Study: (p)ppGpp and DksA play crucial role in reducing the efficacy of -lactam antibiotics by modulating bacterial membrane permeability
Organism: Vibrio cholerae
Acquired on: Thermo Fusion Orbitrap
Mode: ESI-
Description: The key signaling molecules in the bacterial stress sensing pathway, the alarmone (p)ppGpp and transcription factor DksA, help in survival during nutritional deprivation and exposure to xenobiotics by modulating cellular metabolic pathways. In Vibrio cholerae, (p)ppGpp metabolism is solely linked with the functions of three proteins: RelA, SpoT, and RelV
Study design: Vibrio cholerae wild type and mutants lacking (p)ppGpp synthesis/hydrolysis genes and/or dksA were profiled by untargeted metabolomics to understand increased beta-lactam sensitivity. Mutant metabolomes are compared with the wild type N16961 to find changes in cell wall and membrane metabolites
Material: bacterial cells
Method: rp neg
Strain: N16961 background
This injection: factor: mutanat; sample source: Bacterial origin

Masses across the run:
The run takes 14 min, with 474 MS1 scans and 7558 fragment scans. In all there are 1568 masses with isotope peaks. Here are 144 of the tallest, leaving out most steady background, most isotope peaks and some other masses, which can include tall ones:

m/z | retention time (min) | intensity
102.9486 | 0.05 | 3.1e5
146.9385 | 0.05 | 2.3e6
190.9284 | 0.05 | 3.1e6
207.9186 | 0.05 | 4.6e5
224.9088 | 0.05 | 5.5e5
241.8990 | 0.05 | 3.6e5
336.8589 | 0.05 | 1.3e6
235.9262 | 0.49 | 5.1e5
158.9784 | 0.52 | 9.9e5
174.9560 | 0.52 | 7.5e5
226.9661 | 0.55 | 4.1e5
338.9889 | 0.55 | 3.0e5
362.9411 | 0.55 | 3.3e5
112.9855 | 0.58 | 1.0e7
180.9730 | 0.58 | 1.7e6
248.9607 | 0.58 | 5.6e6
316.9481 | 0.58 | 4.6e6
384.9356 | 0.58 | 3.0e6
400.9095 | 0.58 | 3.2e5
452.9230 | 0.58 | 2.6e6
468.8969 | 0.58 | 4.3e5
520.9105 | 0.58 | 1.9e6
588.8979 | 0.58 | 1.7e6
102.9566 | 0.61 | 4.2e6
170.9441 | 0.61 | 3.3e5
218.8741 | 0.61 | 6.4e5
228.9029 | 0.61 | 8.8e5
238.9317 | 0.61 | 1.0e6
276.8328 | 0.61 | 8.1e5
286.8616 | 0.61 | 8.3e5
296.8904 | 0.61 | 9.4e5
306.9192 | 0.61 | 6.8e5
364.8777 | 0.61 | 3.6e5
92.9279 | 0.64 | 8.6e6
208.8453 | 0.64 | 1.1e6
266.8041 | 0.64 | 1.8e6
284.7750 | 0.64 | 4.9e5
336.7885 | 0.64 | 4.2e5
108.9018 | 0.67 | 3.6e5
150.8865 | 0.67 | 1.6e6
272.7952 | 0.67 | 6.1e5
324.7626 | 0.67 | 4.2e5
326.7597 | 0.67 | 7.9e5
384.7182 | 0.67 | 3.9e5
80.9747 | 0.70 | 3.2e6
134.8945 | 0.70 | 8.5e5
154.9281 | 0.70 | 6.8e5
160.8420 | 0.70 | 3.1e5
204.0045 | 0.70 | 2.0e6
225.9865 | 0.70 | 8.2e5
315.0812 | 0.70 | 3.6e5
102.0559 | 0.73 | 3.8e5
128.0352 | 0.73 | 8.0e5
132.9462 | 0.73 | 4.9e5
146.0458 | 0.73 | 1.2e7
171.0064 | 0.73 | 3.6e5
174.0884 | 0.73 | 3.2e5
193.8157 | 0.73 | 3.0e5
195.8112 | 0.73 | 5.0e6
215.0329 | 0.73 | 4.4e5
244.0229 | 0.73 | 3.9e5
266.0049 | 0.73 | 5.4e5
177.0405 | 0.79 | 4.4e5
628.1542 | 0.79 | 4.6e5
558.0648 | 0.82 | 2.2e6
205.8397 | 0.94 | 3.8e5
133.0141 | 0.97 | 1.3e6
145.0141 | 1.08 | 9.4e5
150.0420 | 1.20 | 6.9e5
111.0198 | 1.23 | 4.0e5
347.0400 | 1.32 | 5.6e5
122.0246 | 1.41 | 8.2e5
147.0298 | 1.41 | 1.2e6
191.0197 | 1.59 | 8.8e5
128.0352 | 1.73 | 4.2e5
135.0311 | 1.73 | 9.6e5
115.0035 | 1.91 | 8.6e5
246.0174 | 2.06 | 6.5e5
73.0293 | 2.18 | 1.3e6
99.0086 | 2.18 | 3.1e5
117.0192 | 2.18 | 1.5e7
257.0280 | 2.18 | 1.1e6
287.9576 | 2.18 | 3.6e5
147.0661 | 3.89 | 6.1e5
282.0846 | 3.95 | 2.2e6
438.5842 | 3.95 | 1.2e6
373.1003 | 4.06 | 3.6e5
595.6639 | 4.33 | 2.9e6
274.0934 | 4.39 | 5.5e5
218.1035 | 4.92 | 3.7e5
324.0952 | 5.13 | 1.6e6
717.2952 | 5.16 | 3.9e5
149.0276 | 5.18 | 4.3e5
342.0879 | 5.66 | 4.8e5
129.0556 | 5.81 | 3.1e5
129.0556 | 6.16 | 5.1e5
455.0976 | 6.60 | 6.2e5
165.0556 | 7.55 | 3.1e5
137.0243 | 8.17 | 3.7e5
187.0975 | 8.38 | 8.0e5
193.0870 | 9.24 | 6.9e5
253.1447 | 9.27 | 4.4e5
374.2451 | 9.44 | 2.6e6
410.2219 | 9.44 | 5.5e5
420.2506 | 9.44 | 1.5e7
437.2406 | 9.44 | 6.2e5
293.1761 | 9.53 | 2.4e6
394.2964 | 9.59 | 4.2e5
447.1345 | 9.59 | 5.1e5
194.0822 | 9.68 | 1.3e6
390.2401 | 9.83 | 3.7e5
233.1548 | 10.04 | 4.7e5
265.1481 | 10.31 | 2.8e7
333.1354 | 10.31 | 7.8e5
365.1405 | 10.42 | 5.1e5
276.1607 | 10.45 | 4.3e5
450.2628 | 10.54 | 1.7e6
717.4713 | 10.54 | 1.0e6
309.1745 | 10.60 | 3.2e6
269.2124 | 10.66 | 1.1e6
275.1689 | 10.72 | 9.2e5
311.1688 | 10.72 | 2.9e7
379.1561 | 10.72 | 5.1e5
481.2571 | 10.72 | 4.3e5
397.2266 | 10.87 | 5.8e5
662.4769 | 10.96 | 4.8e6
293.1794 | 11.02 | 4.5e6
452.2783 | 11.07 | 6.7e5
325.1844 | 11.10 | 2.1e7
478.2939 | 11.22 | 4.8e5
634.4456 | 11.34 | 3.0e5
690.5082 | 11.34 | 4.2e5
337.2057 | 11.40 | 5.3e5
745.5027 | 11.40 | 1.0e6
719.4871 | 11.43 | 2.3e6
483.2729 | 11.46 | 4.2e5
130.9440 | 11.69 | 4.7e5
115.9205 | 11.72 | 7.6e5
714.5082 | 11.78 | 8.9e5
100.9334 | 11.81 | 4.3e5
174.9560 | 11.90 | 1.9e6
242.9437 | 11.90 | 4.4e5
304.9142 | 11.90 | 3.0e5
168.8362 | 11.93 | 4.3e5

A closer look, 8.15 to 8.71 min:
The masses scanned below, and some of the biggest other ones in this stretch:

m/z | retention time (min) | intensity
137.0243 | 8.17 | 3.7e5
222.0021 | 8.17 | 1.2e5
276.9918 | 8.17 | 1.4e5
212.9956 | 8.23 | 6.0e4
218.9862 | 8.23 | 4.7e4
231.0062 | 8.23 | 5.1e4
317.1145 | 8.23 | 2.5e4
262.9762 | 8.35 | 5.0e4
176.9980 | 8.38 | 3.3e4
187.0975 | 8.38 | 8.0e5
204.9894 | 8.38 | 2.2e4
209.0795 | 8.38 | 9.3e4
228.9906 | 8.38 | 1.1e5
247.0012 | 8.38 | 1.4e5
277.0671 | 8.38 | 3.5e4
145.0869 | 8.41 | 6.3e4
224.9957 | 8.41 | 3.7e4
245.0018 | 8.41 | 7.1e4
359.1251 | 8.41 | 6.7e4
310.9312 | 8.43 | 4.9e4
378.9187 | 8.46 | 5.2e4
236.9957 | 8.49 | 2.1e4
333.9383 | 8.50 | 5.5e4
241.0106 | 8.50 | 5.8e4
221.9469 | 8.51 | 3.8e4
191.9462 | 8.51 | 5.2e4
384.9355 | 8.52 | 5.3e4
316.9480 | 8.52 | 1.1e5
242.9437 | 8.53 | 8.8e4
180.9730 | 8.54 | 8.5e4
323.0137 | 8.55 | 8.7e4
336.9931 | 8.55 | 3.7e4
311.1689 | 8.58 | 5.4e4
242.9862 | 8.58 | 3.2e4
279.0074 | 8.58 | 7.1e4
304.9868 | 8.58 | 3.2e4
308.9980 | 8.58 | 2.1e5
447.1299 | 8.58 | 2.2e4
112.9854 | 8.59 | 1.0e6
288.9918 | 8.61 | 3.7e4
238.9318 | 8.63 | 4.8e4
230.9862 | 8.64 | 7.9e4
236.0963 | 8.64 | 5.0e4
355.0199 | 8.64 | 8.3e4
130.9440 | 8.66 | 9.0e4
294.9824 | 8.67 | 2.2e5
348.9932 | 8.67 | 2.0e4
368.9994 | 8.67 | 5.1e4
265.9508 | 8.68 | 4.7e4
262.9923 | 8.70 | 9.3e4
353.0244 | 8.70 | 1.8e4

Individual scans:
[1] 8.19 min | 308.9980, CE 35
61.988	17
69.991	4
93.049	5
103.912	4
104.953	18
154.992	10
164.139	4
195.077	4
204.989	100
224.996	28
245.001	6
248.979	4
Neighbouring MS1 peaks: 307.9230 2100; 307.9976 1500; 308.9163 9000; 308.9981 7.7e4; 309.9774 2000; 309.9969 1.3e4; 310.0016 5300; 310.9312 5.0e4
Best ion formula, uncertain: C7H5F7NaO4-. Another ion of the same compound would help confirm this. Estimated probability 0.86.
Peak assignments: 224.996 C6H3F5NaO2- (loss of CH2F2O2); 245.001 C6H4F6NaO2- (loss of CHFO2); 248.979 C7F7O2-

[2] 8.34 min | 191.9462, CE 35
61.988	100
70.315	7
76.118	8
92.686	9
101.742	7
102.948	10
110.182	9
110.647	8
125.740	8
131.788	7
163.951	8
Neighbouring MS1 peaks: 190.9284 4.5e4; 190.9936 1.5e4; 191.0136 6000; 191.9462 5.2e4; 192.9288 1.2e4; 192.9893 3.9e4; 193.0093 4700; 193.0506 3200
Reads as inorganic or metal-containing ion. A better scan would help confirm this. Estimated probability 0.78.

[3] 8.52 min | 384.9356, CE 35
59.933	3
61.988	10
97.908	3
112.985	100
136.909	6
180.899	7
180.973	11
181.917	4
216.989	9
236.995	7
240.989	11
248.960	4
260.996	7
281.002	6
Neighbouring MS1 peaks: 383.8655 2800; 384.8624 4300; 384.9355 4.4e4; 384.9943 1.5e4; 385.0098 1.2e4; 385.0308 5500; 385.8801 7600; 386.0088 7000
Reads as salt cluster ion (C6O6F9Na2-). Estimated probability 0.96.

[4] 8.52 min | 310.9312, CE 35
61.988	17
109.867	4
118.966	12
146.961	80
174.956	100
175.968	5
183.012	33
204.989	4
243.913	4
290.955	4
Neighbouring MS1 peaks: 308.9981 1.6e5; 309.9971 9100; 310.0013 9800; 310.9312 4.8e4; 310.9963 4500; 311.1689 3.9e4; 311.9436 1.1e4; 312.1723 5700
Reads as inorganic or metal-containing ion. Estimated probability 0.80. The spectrum may be mixed.

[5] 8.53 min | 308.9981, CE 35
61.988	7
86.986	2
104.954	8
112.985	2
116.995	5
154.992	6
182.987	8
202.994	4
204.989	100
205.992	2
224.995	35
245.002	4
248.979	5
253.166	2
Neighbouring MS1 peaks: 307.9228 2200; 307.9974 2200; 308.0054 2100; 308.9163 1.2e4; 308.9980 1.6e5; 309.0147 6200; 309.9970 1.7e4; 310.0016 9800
Ion C7H5F7NaO4-, likely [M-H+HCOONa]- of C6H5F7O2; structure open. Another ion of the same compound would help confirm this. Estimated probability 0.73.
Peak assignments: 182.987 C6F5O-; 224.995 C6H3F5NaO2- (loss of CH2F2O2); 245.002 C6H4F6NaO2- (loss of CHFO2); 248.979 C7F7O2-

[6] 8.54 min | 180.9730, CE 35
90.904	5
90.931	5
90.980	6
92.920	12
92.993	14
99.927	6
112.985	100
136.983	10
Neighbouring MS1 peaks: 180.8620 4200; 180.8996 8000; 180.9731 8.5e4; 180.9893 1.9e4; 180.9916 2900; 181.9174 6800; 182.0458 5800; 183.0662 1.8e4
[M-H+HCOONa]- of C2HF3O2, probably Trifluoroacetic acid, O=C(O)C(F)(F)F. Another ion of the same compound would help confirm this. Estimated probability 0.72.
Peak assignments: 112.985 C2F3O2- (loss of CHNaO2); 136.983 C2HF3NaO2- (loss of CO2)

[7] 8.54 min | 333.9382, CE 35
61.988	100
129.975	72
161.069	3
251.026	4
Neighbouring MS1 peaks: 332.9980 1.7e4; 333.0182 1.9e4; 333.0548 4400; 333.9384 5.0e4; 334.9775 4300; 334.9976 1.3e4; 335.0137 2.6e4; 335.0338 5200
Reads as salt cluster ion (C4NO7F6Na2-). A better scan would help confirm this. Estimated probability 0.95.

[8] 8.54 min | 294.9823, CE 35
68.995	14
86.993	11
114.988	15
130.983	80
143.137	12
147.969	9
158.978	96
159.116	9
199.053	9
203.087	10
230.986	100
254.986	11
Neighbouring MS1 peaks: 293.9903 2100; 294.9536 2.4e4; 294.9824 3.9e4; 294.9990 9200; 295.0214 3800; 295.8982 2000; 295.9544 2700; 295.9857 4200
Reads as inorganic or metal-containing ion. Estimated probability 0.80. The spectrum may be mixed.

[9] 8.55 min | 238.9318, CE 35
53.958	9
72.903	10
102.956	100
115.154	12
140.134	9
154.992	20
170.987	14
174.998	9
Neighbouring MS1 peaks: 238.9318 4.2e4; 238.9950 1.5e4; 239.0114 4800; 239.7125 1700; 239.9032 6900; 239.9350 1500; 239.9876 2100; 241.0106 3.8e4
Reads as salt cluster ion (C3H3O6ClNa3-). A better scan would help confirm this. Estimated probability 0.93.

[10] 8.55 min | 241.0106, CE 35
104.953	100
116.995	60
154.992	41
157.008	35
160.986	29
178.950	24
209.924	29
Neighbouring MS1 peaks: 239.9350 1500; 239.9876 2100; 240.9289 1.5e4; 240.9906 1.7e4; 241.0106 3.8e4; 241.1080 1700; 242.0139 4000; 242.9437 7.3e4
Best ion formula, uncertain: C6H4F7O2-. A better scan would help confirm this. Much of the strong signal is not assigned to this ion.

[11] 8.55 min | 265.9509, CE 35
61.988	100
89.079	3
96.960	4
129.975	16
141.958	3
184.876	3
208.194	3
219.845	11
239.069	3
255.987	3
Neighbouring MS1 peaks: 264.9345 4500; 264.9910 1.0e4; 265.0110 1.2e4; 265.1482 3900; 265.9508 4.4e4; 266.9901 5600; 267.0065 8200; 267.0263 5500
Reads as salt cluster ion (C3H3NO9Na3-). Estimated probability 0.97.

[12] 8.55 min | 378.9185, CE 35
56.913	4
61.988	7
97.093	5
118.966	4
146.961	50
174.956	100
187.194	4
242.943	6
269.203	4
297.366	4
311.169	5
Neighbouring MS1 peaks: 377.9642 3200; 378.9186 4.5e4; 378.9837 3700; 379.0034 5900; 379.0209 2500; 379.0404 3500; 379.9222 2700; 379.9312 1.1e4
Reads as inorganic or metal-containing ion. Estimated probability 0.80.

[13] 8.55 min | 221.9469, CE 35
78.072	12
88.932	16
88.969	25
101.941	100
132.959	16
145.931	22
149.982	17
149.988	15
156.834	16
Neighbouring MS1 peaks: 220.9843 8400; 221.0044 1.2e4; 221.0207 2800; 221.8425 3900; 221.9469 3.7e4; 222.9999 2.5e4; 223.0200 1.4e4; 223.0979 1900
Reads as inorganic or metal-containing ion. Estimated probability 0.80.

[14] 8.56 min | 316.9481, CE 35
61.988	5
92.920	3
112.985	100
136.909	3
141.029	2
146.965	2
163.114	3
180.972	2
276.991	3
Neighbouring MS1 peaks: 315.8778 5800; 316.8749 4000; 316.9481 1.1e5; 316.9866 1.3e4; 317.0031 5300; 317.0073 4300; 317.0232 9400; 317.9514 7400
Reads as inorganic or metal-containing ion. Estimated probability 0.80.

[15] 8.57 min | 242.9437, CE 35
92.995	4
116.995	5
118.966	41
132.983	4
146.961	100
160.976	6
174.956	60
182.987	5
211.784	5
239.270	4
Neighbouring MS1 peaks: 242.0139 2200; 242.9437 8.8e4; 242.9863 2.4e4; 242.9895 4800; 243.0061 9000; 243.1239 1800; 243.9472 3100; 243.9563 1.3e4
Reads as inorganic or metal-containing ion. A better scan would help confirm this. Estimated probability 0.78.

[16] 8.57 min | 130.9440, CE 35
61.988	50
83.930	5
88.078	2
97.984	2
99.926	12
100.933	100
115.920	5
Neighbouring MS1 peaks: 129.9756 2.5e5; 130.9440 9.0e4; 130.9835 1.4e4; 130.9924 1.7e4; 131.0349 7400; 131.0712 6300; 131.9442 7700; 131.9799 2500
Reads as inorganic or metal-containing ion. Estimated probability 0.80.

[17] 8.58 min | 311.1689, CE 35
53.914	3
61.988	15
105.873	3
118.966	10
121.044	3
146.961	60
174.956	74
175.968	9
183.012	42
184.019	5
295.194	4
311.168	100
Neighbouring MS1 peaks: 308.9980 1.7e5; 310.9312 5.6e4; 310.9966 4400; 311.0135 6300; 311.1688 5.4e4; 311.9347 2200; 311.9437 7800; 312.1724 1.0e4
Best ion formula, uncertain: C17H27O3S-. The call may need more than this one scan. Much of the strong signal is not assigned to this ion. The spectrum may be mixed.

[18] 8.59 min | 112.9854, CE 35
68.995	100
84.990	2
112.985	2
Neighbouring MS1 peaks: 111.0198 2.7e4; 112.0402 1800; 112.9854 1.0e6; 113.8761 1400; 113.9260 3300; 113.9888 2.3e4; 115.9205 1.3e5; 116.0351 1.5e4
[M-H]- of C2HF3O2, probably Trifluoroacetic acid, O=C(O)C(F)(F)F. Estimated probability 0.81. Class: Carboxylic acids and derivatives.
Peak assignments: 68.995 CF3- (loss of CO2); 112.985 C2F3O2- (precursor)
Candidates for C2HF3O2 [M-H]-, with the chance of each: Trifluoroacetic acid, O=C(O)C(F)(F)F 0.81; something else 0.19

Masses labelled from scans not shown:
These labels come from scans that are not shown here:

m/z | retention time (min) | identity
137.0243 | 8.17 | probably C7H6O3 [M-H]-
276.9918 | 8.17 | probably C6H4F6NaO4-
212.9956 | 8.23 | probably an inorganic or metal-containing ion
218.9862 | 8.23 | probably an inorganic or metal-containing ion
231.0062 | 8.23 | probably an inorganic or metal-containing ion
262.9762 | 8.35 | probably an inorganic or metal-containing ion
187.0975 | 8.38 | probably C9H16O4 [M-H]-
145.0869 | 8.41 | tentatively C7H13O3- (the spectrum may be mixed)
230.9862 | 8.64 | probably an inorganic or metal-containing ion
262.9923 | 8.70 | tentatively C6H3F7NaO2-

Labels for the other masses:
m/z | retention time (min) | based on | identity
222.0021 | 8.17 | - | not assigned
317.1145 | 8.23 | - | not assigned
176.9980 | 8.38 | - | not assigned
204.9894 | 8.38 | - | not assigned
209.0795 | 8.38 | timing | probably [M+Na-2H]- of the molecule that gives 187.0975 (C9H16O4)
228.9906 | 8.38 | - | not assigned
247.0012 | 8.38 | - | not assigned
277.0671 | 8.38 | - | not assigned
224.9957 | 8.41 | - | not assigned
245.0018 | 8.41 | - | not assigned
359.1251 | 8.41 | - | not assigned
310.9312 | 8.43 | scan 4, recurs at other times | probably an inorganic or metal-containing ion (perhaps background, or a peak's tail)
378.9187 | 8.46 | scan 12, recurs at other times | probably an inorganic or metal-containing ion (perhaps background, or a peak's tail)
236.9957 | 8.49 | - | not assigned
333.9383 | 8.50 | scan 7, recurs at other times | probably a salt cluster ion (perhaps background, or a peak's tail)
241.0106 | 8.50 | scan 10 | tentatively C6H4F7O2- (the spectrum may be mixed)
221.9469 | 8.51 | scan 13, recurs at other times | probably an inorganic or metal-containing ion (perhaps background, or a peak's tail)
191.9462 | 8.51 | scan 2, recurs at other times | probably an inorganic or metal-containing ion (perhaps background, or a peak's tail)
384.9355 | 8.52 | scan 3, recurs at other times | probably a salt cluster ion (perhaps background, or a peak's tail)
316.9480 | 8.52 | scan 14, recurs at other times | probably an inorganic or metal-containing ion (perhaps background, or a peak's tail)
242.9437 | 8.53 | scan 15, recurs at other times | probably an inorganic or metal-containing ion (perhaps background, or a peak's tail)
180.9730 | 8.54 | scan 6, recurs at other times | likely Trifluoroacetic acid, C2HF3O2 [M-H+HCOONa]-, usually a lab contaminant (perhaps background, or a peak's tail)
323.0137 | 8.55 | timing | probably [M-H+CH3COONa]- of the molecule that gives 308.9980 (C6H5F7O2)
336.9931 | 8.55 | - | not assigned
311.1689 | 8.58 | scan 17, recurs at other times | tentatively C17H27O3S- (the spectrum may be mixed) (perhaps background, or a peak's tail)
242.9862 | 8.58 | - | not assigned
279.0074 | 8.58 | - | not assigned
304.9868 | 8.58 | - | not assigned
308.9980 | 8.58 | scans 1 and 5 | probably C6H5F7O2 [M-H+HCOONa]-
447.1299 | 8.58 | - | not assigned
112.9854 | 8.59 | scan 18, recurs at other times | likely Trifluoroacetic acid, C2HF3O2 [M-H]-, usually a lab contaminant (perhaps background, or a peak's tail)
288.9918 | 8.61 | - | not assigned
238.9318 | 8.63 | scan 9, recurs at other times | probably a salt cluster ion (perhaps background, or a peak's tail)
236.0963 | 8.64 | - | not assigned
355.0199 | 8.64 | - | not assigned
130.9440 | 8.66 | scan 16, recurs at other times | probably an inorganic or metal-containing ion (perhaps background, or a peak's tail)
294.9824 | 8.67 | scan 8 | probably an inorganic or metal-containing ion
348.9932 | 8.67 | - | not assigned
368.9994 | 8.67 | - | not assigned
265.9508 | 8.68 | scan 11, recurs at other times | probably a salt cluster ion (perhaps background, or a peak's tail)
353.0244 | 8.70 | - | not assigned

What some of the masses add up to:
- At 8.38 min, 2 masses probably come from one molecule, C9H16O4: 187.0975 [M-H]- and 209.0795 [M+Na-2H]-.
- At 8.58 min, 2 masses probably come from one molecule, C6H5F7O2: 308.9980 [M-H+HCOONa]- and 323.0137 [M-H+CH3COONa]-.